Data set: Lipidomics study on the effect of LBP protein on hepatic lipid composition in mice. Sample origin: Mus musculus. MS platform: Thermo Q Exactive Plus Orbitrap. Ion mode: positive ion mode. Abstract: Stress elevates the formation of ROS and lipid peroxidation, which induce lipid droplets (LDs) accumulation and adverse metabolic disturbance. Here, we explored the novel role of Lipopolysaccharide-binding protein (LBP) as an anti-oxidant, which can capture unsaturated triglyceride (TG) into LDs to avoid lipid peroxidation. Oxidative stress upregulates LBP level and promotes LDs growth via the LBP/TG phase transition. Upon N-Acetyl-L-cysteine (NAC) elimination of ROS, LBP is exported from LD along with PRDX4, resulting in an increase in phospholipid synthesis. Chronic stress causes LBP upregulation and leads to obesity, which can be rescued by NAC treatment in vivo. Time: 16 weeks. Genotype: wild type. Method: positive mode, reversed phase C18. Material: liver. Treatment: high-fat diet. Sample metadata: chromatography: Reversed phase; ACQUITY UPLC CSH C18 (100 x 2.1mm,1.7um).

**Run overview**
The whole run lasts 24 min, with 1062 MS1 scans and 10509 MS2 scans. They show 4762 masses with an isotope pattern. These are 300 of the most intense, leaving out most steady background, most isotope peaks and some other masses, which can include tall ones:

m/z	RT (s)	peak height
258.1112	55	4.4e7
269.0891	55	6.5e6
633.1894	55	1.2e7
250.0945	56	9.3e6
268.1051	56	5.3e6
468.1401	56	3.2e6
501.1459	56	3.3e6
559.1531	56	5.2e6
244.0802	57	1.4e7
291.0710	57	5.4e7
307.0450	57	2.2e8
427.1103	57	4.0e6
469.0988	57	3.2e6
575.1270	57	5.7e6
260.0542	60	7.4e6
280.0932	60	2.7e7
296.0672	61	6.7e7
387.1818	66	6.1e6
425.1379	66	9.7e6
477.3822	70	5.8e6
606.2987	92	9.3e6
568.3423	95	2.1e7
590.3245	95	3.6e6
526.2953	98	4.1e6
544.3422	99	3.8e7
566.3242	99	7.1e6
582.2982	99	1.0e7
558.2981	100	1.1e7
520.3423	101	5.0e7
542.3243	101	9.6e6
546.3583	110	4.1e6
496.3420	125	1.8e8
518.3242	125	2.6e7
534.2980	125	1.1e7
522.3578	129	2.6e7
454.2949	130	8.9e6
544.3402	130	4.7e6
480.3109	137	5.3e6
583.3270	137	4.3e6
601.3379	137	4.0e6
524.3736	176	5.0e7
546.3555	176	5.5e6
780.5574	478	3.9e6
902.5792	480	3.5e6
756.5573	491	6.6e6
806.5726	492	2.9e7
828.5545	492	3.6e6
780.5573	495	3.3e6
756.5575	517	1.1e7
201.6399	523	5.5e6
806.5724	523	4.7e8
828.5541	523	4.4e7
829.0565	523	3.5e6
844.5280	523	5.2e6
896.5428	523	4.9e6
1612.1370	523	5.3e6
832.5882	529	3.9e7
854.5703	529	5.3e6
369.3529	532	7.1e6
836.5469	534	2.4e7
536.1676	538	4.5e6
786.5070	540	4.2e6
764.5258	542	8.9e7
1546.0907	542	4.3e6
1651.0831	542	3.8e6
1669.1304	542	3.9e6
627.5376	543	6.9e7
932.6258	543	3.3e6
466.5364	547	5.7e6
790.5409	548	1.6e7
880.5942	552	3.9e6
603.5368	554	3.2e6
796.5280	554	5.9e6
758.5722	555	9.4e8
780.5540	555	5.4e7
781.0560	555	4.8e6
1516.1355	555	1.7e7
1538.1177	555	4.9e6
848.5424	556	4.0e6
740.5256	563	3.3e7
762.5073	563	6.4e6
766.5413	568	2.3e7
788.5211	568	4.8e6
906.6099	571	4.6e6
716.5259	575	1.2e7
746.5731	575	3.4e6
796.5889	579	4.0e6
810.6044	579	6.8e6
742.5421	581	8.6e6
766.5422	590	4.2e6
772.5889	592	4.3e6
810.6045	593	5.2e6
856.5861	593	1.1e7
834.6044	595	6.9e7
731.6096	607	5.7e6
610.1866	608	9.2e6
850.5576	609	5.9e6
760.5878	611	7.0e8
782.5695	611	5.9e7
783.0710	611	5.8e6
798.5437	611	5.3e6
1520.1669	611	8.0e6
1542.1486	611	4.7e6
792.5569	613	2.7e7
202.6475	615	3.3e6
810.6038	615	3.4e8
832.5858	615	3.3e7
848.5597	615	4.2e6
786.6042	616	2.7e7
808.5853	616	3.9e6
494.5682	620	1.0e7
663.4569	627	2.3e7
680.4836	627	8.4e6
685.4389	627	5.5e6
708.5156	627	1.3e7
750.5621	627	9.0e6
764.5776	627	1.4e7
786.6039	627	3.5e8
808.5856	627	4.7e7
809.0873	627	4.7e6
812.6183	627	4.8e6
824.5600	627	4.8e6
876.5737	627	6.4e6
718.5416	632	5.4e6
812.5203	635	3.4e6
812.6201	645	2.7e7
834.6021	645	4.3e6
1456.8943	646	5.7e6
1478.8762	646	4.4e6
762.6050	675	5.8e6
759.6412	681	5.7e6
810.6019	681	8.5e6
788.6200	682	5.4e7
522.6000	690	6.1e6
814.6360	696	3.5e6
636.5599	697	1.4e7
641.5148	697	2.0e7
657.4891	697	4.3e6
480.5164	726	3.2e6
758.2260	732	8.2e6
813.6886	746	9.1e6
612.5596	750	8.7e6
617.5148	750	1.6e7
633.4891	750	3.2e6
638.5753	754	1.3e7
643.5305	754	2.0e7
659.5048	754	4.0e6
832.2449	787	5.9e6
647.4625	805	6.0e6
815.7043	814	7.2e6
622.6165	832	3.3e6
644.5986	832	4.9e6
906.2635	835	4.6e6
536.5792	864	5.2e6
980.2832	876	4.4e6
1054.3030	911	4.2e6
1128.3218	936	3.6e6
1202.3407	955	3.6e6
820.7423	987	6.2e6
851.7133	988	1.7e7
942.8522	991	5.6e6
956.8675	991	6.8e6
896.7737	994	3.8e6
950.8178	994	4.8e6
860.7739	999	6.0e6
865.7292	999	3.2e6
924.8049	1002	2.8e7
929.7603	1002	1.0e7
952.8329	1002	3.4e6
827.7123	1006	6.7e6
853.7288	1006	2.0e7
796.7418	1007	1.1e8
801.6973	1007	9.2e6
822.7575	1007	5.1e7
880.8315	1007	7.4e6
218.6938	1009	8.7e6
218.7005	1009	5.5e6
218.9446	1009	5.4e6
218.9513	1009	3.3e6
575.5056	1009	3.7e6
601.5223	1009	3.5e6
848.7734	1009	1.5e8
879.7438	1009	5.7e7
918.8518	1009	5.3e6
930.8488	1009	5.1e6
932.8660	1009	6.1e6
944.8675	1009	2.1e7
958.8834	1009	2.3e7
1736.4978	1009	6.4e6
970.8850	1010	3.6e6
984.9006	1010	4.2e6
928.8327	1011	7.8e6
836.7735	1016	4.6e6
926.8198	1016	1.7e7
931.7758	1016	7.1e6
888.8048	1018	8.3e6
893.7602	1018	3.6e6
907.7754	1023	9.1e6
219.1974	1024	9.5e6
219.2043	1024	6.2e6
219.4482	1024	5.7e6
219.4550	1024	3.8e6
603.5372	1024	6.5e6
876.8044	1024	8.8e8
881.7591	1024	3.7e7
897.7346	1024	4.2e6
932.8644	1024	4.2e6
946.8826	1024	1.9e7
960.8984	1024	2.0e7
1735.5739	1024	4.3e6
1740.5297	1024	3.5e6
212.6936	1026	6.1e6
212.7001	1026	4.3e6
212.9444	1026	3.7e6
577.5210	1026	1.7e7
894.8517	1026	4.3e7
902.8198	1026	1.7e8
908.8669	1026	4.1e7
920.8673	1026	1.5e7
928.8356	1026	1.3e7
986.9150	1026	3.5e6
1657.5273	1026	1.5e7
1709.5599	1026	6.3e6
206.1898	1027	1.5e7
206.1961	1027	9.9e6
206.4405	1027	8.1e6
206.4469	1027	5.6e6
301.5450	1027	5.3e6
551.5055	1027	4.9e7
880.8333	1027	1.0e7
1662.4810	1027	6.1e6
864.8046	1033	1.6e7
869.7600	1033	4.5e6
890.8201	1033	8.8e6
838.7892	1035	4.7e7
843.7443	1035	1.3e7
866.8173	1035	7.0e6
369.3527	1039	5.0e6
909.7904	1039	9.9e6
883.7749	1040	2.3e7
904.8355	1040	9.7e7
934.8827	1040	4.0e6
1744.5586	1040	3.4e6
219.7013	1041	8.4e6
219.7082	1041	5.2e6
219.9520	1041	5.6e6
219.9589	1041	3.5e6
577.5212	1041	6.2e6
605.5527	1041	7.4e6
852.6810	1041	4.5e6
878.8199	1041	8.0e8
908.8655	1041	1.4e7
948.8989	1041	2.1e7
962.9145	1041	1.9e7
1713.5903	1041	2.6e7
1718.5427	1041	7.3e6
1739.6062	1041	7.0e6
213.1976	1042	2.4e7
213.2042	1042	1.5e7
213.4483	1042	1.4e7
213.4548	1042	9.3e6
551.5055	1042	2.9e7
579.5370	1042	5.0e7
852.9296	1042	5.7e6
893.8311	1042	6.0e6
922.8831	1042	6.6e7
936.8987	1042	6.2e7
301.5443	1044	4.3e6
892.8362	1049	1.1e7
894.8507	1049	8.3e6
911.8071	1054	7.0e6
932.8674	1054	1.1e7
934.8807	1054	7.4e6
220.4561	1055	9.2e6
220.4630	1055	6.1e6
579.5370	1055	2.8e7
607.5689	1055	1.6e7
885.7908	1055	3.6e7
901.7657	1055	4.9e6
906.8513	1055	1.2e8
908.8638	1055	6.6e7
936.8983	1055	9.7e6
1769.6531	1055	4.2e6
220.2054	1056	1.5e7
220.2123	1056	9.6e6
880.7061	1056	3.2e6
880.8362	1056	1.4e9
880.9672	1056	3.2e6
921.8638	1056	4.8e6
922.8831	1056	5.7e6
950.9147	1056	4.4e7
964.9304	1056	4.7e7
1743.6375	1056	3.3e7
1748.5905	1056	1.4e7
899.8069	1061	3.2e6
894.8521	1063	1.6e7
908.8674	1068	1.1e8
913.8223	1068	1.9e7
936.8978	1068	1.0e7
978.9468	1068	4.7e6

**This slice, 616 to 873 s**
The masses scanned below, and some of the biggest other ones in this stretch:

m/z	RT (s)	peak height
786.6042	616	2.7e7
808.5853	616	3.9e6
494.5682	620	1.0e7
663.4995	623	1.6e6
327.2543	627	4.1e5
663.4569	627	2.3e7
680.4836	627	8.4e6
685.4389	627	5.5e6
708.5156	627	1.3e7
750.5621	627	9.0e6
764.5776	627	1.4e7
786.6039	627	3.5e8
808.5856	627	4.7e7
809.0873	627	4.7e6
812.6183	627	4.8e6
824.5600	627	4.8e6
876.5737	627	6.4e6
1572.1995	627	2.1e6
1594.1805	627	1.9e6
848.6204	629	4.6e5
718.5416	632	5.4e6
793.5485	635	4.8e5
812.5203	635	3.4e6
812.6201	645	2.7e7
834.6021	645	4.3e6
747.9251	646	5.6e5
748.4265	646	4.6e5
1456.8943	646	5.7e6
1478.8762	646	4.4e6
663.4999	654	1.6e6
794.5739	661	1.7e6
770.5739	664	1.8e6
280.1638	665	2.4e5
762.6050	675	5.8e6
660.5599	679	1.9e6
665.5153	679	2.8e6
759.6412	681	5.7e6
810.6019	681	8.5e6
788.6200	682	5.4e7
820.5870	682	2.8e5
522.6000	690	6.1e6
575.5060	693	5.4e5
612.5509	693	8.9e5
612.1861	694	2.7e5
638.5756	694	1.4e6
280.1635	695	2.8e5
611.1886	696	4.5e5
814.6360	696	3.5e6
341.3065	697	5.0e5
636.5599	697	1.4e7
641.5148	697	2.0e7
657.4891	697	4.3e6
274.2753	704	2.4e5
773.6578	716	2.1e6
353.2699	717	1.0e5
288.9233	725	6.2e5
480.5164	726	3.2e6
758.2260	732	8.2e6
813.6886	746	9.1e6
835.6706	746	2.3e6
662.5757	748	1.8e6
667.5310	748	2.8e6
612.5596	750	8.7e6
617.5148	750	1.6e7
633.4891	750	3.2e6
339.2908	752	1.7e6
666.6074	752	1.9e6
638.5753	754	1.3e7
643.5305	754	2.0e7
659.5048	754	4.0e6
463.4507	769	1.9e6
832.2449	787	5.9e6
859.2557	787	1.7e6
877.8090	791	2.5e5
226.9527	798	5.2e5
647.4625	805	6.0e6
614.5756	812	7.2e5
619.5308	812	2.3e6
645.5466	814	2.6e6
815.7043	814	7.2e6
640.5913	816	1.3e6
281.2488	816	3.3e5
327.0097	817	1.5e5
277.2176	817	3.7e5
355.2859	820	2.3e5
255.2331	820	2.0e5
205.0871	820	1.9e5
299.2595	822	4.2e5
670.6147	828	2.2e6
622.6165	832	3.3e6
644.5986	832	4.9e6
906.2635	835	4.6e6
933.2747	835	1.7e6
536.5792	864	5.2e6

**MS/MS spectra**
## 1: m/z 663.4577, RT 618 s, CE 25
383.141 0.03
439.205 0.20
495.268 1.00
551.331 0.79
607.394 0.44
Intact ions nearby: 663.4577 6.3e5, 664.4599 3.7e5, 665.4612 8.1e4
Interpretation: Composition C42H64O4P+; not identified further.

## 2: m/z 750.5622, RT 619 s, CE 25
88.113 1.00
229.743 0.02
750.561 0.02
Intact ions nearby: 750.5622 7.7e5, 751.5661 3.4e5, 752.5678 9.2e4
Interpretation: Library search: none. Ranked ion formulas (unconfirmed): C47H77NO4P+, score 0.27. Fragments with one fitting formula: 88.113 C5H14N+.

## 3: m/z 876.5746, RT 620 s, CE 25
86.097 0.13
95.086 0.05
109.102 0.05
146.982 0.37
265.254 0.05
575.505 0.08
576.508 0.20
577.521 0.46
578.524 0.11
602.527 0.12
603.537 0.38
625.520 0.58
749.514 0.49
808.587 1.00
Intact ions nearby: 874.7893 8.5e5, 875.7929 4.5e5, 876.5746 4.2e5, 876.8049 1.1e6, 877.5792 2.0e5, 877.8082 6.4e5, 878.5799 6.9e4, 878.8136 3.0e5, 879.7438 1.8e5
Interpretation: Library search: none. Formula: undetermined. Fragments with one fitting formula: 109.102 C8H13+, 86.097 C5H12N+. The spectrum may be mixed.

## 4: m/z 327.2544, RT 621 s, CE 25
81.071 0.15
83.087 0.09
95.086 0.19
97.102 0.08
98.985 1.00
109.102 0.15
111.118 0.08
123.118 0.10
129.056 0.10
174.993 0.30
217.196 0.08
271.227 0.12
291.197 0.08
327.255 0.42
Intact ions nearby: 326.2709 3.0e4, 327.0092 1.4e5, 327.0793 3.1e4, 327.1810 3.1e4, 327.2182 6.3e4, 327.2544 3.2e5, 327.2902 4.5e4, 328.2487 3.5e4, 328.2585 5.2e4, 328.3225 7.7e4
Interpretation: Composition C19H35O4+; not identified further. This scan alone may not settle the call.

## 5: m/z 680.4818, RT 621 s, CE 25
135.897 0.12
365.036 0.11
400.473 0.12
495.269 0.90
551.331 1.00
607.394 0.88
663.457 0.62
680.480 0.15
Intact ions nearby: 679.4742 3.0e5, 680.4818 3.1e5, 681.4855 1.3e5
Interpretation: Elutes with scan 1, and together they fit one molecule, C42H63O4P, as [M+H]+ there and [M+NH4]+ here. [M+NH4]+ of C42H63O4P; probably Tris(2,4-di-tert-butylphenyl)phosphate, CC(C)(C)c1ccc(OP(=O)(Oc2ccc(C(C)(C)C)cc2C(C)(C)C)Oc2ccc(C(C)(C)C)cc2C(C)(C)C)c(C(C)(C)C)c1 or a near isomer. (p = 0.76).
Peak assignments:
495.269: C30H40O4P+
551.331: C34H48O4P+
607.394: C38H56O4P+ loss of C4H11N
680.480: C42H67NO4P+ (precursor)
Candidates for C42H63O4P [M+NH4]+, with the chance of each:
Tris(2,4-di-tert-butylphenyl)phosphate, CC(C)(C)c1ccc(OP(=O)(Oc2ccc(C(C)(C)C)cc2C(C)(C)C)Oc2ccc(C(C)(C)C)cc2C(C)(C)C)c(C(C)(C)C)c1, p=0.35
tris(3,5-ditert-butylphenyl) phosphate, CC(C)(C)c1cc(OP(=O)(Oc2cc(C(C)(C)C)cc(C(C)(C)C)c2)Oc2cc(C(C)(C)C)cc(C(C)(C)C)c2)cc(C(C)(C)C)c1, p=0.04
not listed, p=0.61

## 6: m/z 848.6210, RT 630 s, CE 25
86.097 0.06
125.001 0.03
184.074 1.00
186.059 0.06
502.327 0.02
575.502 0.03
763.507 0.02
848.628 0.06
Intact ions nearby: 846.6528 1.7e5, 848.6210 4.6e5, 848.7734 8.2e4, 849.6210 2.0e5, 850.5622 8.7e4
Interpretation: Best ion formula, uncertain: C49H87NO8P+. (p = 0.82).
Peak assignments:
86.097: C5H12N+
184.074: C5H15NO4P+
848.628: C49H87NO8P+ (precursor)

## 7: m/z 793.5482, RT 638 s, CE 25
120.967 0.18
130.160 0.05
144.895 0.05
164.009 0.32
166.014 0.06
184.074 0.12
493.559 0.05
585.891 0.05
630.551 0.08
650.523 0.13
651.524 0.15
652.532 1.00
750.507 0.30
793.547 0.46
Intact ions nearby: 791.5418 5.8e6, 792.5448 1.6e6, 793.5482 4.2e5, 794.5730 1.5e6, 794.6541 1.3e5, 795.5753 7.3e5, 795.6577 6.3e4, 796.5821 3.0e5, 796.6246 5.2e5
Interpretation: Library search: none. Formula: undetermined. Losses from the precursor: C2H8NO4P to 652.532. Fragments with one fitting formula: 130.160 C8H20N+.

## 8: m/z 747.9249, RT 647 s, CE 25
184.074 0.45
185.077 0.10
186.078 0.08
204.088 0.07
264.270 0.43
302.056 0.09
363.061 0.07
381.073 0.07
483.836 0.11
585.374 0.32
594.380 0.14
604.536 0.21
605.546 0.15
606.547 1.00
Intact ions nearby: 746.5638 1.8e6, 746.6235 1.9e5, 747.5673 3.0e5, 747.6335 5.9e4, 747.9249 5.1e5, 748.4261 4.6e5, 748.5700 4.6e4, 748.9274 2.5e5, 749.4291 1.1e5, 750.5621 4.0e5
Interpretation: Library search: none. Formula: undetermined.

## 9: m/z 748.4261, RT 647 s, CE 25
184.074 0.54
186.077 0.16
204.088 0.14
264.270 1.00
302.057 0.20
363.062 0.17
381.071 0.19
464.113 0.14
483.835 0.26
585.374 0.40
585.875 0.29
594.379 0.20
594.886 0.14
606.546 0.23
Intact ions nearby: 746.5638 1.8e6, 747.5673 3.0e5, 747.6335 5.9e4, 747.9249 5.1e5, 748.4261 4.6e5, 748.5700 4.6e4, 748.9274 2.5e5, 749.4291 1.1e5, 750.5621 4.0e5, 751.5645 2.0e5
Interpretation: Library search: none. Formula: undetermined.

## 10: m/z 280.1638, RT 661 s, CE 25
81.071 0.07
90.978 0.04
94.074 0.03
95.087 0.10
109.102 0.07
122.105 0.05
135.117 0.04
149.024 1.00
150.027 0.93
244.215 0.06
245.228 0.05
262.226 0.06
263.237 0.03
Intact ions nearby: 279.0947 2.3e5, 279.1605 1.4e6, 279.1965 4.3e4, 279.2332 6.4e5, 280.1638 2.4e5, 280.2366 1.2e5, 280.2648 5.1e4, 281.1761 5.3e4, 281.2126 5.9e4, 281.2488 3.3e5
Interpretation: [M+H]+ of C16H22O4; a weak lead is Butyl isobutyl phthalate, CCCCOC(=O)c1ccccc1C(=O)OCC(C)C or something close to it. The selected precursor is its M+1 isotope peak. (p = 0.50)

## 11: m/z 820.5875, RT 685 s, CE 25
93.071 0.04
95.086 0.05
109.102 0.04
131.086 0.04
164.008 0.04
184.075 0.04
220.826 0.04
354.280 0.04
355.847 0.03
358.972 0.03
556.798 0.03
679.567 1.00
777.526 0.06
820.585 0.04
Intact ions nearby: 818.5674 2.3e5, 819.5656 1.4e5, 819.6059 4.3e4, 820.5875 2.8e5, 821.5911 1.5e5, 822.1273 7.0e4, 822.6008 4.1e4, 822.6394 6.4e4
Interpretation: Composition C47H83NO8P+; not identified further.

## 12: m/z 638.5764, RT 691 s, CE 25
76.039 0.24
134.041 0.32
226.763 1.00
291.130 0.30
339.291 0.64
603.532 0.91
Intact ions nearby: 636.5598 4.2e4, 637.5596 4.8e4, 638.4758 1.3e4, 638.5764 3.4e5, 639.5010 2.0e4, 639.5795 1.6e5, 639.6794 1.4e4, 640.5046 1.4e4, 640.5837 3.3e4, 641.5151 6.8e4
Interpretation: Best ion formula, uncertain: C39H76NO5+. This scan alone may not settle the call.

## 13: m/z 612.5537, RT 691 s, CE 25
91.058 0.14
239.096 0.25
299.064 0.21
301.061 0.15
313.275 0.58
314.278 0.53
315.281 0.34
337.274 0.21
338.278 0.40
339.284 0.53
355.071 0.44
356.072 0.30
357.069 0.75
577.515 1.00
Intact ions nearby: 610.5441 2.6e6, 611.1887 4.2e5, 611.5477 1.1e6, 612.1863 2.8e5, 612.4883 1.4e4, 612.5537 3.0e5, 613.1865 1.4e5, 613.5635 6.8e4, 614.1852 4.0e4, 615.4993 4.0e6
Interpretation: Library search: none. Formula: undetermined.

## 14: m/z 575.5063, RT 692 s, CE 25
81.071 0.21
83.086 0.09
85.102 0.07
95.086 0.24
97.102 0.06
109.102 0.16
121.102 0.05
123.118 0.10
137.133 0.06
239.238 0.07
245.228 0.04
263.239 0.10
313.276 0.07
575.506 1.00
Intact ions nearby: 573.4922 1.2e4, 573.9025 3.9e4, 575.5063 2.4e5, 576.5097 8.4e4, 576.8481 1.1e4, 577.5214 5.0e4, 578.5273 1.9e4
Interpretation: Composition C37H67O4+; not identified further. (p = 0.97). Class: Glycerolipids. This scan alone may not settle the call.
Peak assignments:
81.071: C6H9+
83.086: C6H11+
85.102: C6H13+
95.086: C7H11+
97.102: C7H13+
109.102: C8H13+
121.102: C9H13+
123.118: C9H15+
137.133: C10H17+
239.238: C16H31O+
245.228: C18H29+
263.239: C18H31O+
313.276: C19H37O3+
575.506: C37H67O4+ (precursor)

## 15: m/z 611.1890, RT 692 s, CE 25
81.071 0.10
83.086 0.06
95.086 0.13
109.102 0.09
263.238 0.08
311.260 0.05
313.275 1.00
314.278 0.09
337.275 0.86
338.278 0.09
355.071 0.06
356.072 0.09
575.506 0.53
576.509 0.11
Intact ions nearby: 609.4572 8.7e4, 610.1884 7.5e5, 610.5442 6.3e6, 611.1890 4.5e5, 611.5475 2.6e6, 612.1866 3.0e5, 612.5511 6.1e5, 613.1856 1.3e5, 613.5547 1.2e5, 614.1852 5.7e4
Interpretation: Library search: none. Formula: undetermined. Fragments with one fitting formula: 109.102 C8H13+, 95.086 C7H11+, 83.086 C6H11+, 81.071 C6H9+. The spectrum may be mixed.

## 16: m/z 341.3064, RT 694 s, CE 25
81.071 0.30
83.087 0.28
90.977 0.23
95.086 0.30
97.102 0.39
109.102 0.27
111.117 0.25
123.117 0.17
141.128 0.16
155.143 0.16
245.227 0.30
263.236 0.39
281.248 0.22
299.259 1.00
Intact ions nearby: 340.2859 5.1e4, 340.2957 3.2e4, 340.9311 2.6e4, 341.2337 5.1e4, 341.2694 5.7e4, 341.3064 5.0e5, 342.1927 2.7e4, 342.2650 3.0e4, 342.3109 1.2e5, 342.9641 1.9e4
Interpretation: Best ion formula, uncertain: C21H41O3+. (p = 0.71).
Peak assignments:
81.071: C6H9+
83.087: C6H11+
95.086: C7H11+
97.102: C7H13+
109.102: C8H13+
111.117: C8H15+
123.117: C9H15+
141.128: C9H17O+
155.143: C10H19O+
Candidates for C21H40O3 [M+H]+, with the chance of each:
propyl 8-(3-octyloxiran-2-yl)octanoate, CCCCCCCCC1OC1CCCCCCCC(=O)OCCC, p=0.09
propan-2-yl 8-(3-octyloxiran-2-yl)octanoate, CCCCCCCCC1OC1CCCCCCCC(=O)OC(C)C, p=0.05
not listed, p=0.86

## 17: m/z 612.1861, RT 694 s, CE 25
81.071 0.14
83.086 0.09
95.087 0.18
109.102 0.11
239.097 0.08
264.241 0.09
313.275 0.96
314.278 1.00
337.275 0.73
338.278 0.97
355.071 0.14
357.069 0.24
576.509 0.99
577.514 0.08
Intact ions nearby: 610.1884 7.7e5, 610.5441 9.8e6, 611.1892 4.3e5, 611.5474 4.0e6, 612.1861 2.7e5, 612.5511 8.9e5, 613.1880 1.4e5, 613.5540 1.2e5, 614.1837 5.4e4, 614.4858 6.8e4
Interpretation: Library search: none. Formula: undetermined. Fragments with one fitting formula: 109.102 C8H13+, 95.087 C7H11+, 83.086 C6H11+, 81.071 C6H9+. The spectrum may be mixed.

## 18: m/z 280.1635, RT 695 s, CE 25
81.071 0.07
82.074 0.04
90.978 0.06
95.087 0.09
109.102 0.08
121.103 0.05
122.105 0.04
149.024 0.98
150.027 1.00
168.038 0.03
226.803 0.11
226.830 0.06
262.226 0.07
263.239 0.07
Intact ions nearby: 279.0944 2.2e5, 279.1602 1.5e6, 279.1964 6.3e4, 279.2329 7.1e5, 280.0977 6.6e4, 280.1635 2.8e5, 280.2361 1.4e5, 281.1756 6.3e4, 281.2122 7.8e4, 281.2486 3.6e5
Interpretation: Composition C16H23O4+; not identified further. The selected precursor is its M+1 isotope peak. The spectrum may be mixed.

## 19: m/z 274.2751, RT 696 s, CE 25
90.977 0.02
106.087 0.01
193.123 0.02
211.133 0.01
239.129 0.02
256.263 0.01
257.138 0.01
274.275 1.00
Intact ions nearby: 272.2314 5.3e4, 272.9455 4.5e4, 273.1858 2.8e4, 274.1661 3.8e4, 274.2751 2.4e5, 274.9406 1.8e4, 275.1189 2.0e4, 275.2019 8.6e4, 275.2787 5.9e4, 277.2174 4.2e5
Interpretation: Best ion formula, uncertain: C16H36NO2+. This scan alone may not settle the call.

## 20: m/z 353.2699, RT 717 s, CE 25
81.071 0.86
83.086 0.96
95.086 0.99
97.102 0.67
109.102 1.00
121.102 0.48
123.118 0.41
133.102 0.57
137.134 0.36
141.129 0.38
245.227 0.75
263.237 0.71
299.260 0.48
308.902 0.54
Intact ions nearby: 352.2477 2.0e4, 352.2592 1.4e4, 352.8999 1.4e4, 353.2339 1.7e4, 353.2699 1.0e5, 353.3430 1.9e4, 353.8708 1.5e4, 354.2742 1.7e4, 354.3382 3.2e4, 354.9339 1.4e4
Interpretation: Best ion formula, uncertain: C21H37O4+. (p = 0.72).
Peak assignments:
81.071: C6H9+
83.086: C6H11+
95.086: C7H11+
97.102: C7H13+
109.102: C8H13+
121.102: C9H13+
123.118: C9H15+
133.102: C10H13+
137.134: C10H17+
141.129: C9H17O+
299.260: C18H35O3+ loss of C3H2O

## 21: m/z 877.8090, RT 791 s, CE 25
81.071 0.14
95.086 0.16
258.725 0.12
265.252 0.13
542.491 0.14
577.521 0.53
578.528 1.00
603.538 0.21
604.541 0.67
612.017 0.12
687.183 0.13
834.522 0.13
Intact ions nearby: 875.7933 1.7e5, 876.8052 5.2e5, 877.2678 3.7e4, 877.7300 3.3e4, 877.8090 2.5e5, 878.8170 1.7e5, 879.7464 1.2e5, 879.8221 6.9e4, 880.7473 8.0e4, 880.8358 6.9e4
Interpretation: Composition C55H106NO6+; not identified further. The selected precursor is its M+1 isotope peak.

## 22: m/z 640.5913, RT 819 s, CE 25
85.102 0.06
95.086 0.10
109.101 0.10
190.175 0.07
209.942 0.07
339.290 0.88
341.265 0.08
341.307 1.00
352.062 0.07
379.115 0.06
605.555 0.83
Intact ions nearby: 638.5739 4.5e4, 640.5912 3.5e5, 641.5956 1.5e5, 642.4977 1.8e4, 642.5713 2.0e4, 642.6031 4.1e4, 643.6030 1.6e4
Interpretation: diacylglycerol; DG 18:0_18:1; C39H74O5; [M+NH4]+.
Peak assignments:
85.102: C6H13+
95.086: C7H11+
109.101: C8H13+
341.307: C21H41O3+
605.555: C39H73O4+ loss of H2O + NH3

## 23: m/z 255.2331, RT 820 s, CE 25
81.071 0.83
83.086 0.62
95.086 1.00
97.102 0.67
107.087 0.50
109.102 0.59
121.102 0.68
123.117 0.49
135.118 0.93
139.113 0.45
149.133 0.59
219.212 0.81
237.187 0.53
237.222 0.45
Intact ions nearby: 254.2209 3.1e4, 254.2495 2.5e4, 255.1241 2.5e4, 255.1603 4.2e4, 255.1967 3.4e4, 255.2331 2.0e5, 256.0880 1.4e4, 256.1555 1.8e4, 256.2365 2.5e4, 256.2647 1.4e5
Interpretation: Composition C16H31O2+; not identified further. (p = 1.00).
Peak assignments:
81.071: C6H9+
83.086: C6H11+
95.086: C7H11+
97.102: C7H13+
107.087: C8H11+
109.102: C8H13+
121.102: C9H13+
123.117: C9H15+
135.118: C10H15+
139.113: C9H15O+
219.212: C16H27+ loss of 2 H2O

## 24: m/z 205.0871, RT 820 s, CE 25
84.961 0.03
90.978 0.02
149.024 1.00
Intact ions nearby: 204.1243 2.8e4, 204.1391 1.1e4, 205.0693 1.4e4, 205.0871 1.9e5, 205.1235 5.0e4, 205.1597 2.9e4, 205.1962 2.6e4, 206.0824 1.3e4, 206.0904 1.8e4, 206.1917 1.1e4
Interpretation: Composition C12H13O3+; not identified further. (p = 0.99).
Peak assignments:
149.024: C8H5O3+ loss of C4H8

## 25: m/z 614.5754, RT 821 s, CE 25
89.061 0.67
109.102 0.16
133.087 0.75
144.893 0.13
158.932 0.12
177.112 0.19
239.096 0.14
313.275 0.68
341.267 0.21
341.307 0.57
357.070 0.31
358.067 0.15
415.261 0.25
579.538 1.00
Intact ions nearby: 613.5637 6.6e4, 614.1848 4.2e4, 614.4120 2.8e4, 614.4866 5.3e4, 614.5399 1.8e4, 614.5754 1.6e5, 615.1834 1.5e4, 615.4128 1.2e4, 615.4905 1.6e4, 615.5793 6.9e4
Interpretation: Level 3: DG 16:0_18:0 | C37H72O5 | [M+NH4]+.
Peak assignments:
109.102: C8H13+
313.275: C19H37O3+
341.307: C21H41O3+
579.538: C37H71O4+ loss of H2O + NH3

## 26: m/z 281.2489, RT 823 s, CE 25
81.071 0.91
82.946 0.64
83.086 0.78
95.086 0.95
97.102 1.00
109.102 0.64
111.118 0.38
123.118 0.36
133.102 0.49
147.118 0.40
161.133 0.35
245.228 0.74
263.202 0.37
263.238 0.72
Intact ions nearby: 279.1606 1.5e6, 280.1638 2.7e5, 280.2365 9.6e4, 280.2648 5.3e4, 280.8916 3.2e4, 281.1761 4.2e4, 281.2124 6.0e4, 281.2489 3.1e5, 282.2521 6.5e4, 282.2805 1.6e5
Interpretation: Composition C18H33O2+; not identified further. (p = 1.00).
Peak assignments:
81.071: C6H9+
83.086: C6H11+
95.086: C7H11+
97.102: C7H13+
109.102: C8H13+
111.118: C8H15+
123.118: C9H15+
133.102: C10H13+
147.118: C11H15+
245.228: C18H29+ loss of 2 H2O

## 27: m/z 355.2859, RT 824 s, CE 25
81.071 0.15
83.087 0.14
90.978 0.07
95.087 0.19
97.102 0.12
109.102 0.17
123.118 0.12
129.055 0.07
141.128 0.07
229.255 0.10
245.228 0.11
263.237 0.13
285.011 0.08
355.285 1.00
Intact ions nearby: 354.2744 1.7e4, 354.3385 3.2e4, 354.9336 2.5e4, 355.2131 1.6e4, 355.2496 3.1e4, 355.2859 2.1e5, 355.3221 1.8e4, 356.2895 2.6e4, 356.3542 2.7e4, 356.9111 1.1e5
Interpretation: Composition C21H39O4+; not identified further. (p = 0.99).
Peak assignments:
81.071: C6H9+
83.087: C6H11+
95.087: C7H11+
97.102: C7H13+
109.102: C8H13+
123.118: C9H15+
129.055: C6H9O3+
141.128: C9H17O+
229.255: C15H33O+
245.228: C18H29+
355.285: C21H39O4+ (precursor)

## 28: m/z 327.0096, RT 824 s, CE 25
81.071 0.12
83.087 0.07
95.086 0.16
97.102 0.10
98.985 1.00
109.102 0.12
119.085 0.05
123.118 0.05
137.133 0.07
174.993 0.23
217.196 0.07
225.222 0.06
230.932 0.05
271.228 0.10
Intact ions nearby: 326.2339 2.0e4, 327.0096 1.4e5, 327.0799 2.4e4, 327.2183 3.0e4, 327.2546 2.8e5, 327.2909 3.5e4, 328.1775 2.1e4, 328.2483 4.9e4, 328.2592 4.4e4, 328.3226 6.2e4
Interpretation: Composition C9H19Cl3O4P+; not identified further. The spectrum may be mixed.

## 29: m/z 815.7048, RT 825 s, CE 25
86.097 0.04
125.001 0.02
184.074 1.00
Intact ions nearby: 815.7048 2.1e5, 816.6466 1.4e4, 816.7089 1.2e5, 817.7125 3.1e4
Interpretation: Level 3: SM 42:1;O2 | C47H95N2O6P | [M+H]+.
Peak assignments:
184.074: C5H15NO4P+

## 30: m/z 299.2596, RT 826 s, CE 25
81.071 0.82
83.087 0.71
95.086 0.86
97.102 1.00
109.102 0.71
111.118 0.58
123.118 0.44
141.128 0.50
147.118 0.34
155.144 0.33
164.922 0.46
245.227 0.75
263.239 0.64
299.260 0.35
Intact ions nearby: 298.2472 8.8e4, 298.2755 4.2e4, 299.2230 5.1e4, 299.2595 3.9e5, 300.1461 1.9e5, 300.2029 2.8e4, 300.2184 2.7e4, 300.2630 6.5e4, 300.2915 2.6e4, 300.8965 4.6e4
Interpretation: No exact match. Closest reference: FA 18:2 ([M+H]+ 281.2475), shifted by +18.0106 (+H2O). That gives C18H35O3+. The formula is firmer than the structure.
Peak assignments:
81.071: C6H9+
83.087: C6H11+
95.086: C7H11+
97.102: C7H13+
109.102: C8H13+
111.118: C8H15+
123.118: C9H15+
141.128: C9H17O+
147.118: C11H15+
155.144: C10H19O+
263.239: C18H31O+ loss of 2 H2O
299.260: C18H35O3+ (precursor)

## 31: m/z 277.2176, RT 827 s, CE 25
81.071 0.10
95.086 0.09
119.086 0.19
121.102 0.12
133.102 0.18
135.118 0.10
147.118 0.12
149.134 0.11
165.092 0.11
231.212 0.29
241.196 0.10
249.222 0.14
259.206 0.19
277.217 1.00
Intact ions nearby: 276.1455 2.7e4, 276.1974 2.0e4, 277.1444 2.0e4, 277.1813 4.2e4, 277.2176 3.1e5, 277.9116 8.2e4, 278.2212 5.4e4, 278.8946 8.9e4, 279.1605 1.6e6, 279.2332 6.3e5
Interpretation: Composition C18H29O2+; not identified further. (p = 1.00).
Peak assignments:
81.071: C6H9+
95.086: C7H11+
119.086: C9H11+
121.102: C9H13+
133.102: C10H13+
135.118: C10H15+
147.118: C11H15+
149.134: C11H17+
165.092: C10H13O2+
231.212: C17H27+ loss of CH2O2
241.196: C18H25+ loss of 2 H2O
249.222: C17H29O+ loss of CO
277.217: C18H29O2+ (precursor)

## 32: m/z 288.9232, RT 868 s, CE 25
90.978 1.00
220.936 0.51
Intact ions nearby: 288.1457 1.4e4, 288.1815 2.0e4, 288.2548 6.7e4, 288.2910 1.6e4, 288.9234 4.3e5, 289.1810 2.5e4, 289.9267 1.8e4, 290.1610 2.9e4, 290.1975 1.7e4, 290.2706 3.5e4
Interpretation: Likely inorganic or metal-containing ion. (p = 0.65)

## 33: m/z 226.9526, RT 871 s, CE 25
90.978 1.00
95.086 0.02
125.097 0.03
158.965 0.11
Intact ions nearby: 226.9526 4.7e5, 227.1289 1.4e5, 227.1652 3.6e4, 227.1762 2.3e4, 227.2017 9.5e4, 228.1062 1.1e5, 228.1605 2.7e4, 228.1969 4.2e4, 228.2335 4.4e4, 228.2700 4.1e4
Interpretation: Likely salt cluster ion. (p = 0.97)

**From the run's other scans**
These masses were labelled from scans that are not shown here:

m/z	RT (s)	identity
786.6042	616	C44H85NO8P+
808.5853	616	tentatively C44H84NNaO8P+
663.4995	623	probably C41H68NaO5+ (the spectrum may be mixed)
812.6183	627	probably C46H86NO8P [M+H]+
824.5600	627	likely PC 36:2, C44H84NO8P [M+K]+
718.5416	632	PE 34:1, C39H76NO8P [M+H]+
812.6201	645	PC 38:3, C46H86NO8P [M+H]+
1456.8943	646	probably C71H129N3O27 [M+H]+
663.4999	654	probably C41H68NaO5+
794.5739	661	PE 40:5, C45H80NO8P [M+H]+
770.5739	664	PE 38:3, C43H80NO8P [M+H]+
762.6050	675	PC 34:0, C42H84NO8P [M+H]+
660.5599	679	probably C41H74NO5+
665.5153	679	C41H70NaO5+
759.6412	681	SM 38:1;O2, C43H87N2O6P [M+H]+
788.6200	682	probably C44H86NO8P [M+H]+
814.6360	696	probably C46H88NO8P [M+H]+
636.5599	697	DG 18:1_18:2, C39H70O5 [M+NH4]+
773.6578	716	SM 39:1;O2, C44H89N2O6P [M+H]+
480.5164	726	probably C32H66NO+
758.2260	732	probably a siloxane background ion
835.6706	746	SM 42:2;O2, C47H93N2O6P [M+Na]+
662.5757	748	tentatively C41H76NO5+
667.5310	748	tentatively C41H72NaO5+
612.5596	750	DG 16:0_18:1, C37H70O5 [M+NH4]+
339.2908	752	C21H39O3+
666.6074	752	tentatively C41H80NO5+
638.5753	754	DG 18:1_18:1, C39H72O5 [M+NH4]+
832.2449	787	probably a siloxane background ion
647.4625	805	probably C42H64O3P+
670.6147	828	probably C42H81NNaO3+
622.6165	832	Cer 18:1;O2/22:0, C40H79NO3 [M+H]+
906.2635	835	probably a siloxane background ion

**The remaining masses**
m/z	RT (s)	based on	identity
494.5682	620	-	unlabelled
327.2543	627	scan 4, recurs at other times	probably C19H35O4+ (perhaps background, or a peak's tail)
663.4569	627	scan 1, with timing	probably [M+H]+ of the molecule that gives 680.4836 (likely Tris(2,4-di-tert-butylphenyl)phosphate or an isomer), usually a lab contaminant
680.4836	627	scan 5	likely Tris(2,4-di-tert-butylphenyl)phosphate or an isomer, C42H63O4P [M+NH4]+, usually a lab contaminant
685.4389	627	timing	probably [M+Na]+ of the molecule that gives 680.4836 (likely Tris(2,4-di-tert-butylphenyl)phosphate or an isomer), usually a lab contaminant
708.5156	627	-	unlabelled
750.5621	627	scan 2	unlabelled
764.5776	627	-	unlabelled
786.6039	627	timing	probably [M+H]+ of the molecule that gives 824.5600 (likely PC 36:2)
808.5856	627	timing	probably [M+Na]+ of the molecule that gives 824.5600 (likely PC 36:2)
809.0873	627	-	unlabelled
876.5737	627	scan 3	unlabelled
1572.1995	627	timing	probably [2M+H]+ of the molecule that gives 824.5600 (likely PC 36:2)
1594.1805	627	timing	probably [2M+Na]+ of the molecule that gives 824.5600 (likely PC 36:2)
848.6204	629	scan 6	tentatively C49H87NO8P+
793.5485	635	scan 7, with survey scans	probably an isotope peak of 790.5385
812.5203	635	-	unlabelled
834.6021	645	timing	probably [M+Na]+ of the molecule that gives 812.6201 (PC 38:3)
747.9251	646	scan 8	unlabelled
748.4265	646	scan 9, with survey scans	probably an isotope peak of 747.9251
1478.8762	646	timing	probably [M+Na]+ of the molecule that gives 1456.8943 (C71H129N3O27)
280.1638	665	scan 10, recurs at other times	perhaps an isotope peak of C16H23O4+ (perhaps background, or a peak's tail)
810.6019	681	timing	probably [M+Na]+ of the molecule that gives 788.6200 (C44H86NO8P)
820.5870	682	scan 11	probably C47H83NO8P+
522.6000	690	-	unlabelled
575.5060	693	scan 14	probably C37H67O4+
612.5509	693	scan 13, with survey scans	probably an isotope peak of 610.5441
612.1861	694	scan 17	unlabelled
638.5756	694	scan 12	tentatively C39H76NO5+
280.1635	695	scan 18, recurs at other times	perhaps an isotope peak of C16H23O4+ (perhaps background, or a peak's tail)
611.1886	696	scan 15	unlabelled
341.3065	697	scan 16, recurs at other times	tentatively C21H41O3+ (perhaps background, or a peak's tail)
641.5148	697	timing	probably [M+Na]+ of the molecule that gives 636.5599 (DG 18:1_18:2)
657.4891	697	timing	probably [M+K]+ of the molecule that gives 636.5599 (DG 18:1_18:2)
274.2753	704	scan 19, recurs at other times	tentatively C16H36NO2+ (perhaps background, or a peak's tail)
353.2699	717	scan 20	tentatively C21H37O4+
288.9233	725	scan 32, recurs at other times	probably an inorganic or metal-containing ion (perhaps background, or a peak's tail)
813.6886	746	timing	probably [M+H]+ of the molecule that gives 835.6706 (SM 42:2;O2)
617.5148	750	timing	probably [M+Na]+ of the molecule that gives 612.5596 (DG 16:0_18:1)
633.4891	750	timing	probably [M+K]+ of the molecule that gives 612.5596 (DG 16:0_18:1)
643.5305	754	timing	probably [M+Na]+ of the molecule that gives 638.5753 (DG 18:1_18:1)
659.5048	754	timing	probably [M+K]+ of the molecule that gives 638.5753 (DG 18:1_18:1)
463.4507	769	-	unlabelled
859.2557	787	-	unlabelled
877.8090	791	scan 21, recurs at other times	perhaps an isotope peak of C55H106NO6+ (perhaps background, or a peak's tail)
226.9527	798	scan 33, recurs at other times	probably a salt cluster ion (perhaps background, or a peak's tail)
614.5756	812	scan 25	DG 16:0_18:0, C37H72O5 [M+NH4]+
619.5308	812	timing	probably [M+Na]+ of the molecule that gives 614.5756 (DG 16:0_18:0)
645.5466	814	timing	probably [M+Na]+ of the molecule that gives 640.5913 (DG 18:0_18:1)
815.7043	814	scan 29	SM 42:1;O2, C47H95N2O6P [M+H]+
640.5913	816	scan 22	DG 18:0_18:1, C39H74O5 [M+NH4]+
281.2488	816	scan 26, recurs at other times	C18H33O2+ (perhaps background, or a peak's tail)
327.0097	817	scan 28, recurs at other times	probably C9H19Cl3O4P+ (the spectrum may be mixed) (perhaps background, or a peak's tail)
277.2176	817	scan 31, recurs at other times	C18H29O2+ (perhaps background, or a peak's tail)
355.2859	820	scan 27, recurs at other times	C21H39O4+ (perhaps background, or a peak's tail)
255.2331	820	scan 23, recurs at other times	C16H31O2+ (perhaps background, or a peak's tail)
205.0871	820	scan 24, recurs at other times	C12H13O3+ (perhaps background, or a peak's tail)
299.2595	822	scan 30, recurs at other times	C18H35O3+ (perhaps background, or a peak's tail)
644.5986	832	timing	probably [M+Na]+ of the molecule that gives 622.6165 (Cer 18:1;O2/22:0)
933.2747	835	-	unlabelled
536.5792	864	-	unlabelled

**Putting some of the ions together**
- At 627 s, 3 masses probably come from one molecule, likely Tris(2,4-di-tert-butylphenyl)phosphate or an isomer (C42H63O4P), usually a lab contaminant: 680.4836 [M+NH4]+, 663.4569 [M+H]+ and 685.4389 [M+Na]+.
- At 627 s, 5 masses probably come from one molecule, likely PC 36:2 (C44H84NO8P): 824.5600 [M+K]+, 786.6039 [M+H]+, 808.5856 [M+Na]+, 1572.1995 [2M+H]+ and 1594.1805 [2M+Na]+.
- At 645 s, 2 masses probably come from one molecule, PC 38:3 (C46H86NO8P): 812.6201 [M+H]+ and 834.6021 [M+Na]+.
- At 646 s, 2 masses probably come from one molecule, C71H129N3O27: 1456.8943 [M+H]+ and 1478.8762 [M+Na]+.
- At 682 s, 2 masses probably come from one molecule, C44H86NO8P: 788.6200 [M+H]+ and 810.6019 [M+Na]+.
- At 697 s, 3 masses probably come from one molecule, DG 18:1_18:2 (C39H70O5): 636.5599 [M+NH4]+, 641.5148 [M+Na]+ and 657.4891 [M+K]+.
- At 746 s, 2 masses probably come from one molecule, SM 42:2;O2 (C47H93N2O6P): 835.6706 [M+Na]+ and 813.6886 [M+H]+.
- At 750 s, 3 masses probably come from one molecule, DG 16:0_18:1 (C37H70O5): 612.5596 [M+NH4]+, 617.5148 [M+Na]+ and 633.4891 [M+K]+.
- At 754 s, 3 masses probably come from one molecule, DG 18:1_18:1 (C39H72O5): 638.5753 [M+NH4]+, 643.5305 [M+Na]+ and 659.5048 [M+K]+.
- At 812 s, 2 masses probably come from one molecule, DG 16:0_18:0 (C37H72O5): 614.5756 [M+NH4]+ and 619.5308 [M+Na]+.
- At 816 s, 2 masses probably come from one molecule, DG 18:0_18:1 (C39H74O5): 640.5913 [M+NH4]+ and 645.5466 [M+Na]+.
- At 832 s, 2 masses probably come from one molecule, Cer 18:1;O2/22:0 (C40H79NO3): 622.6165 [M+H]+ and 644.5986 [M+Na]+.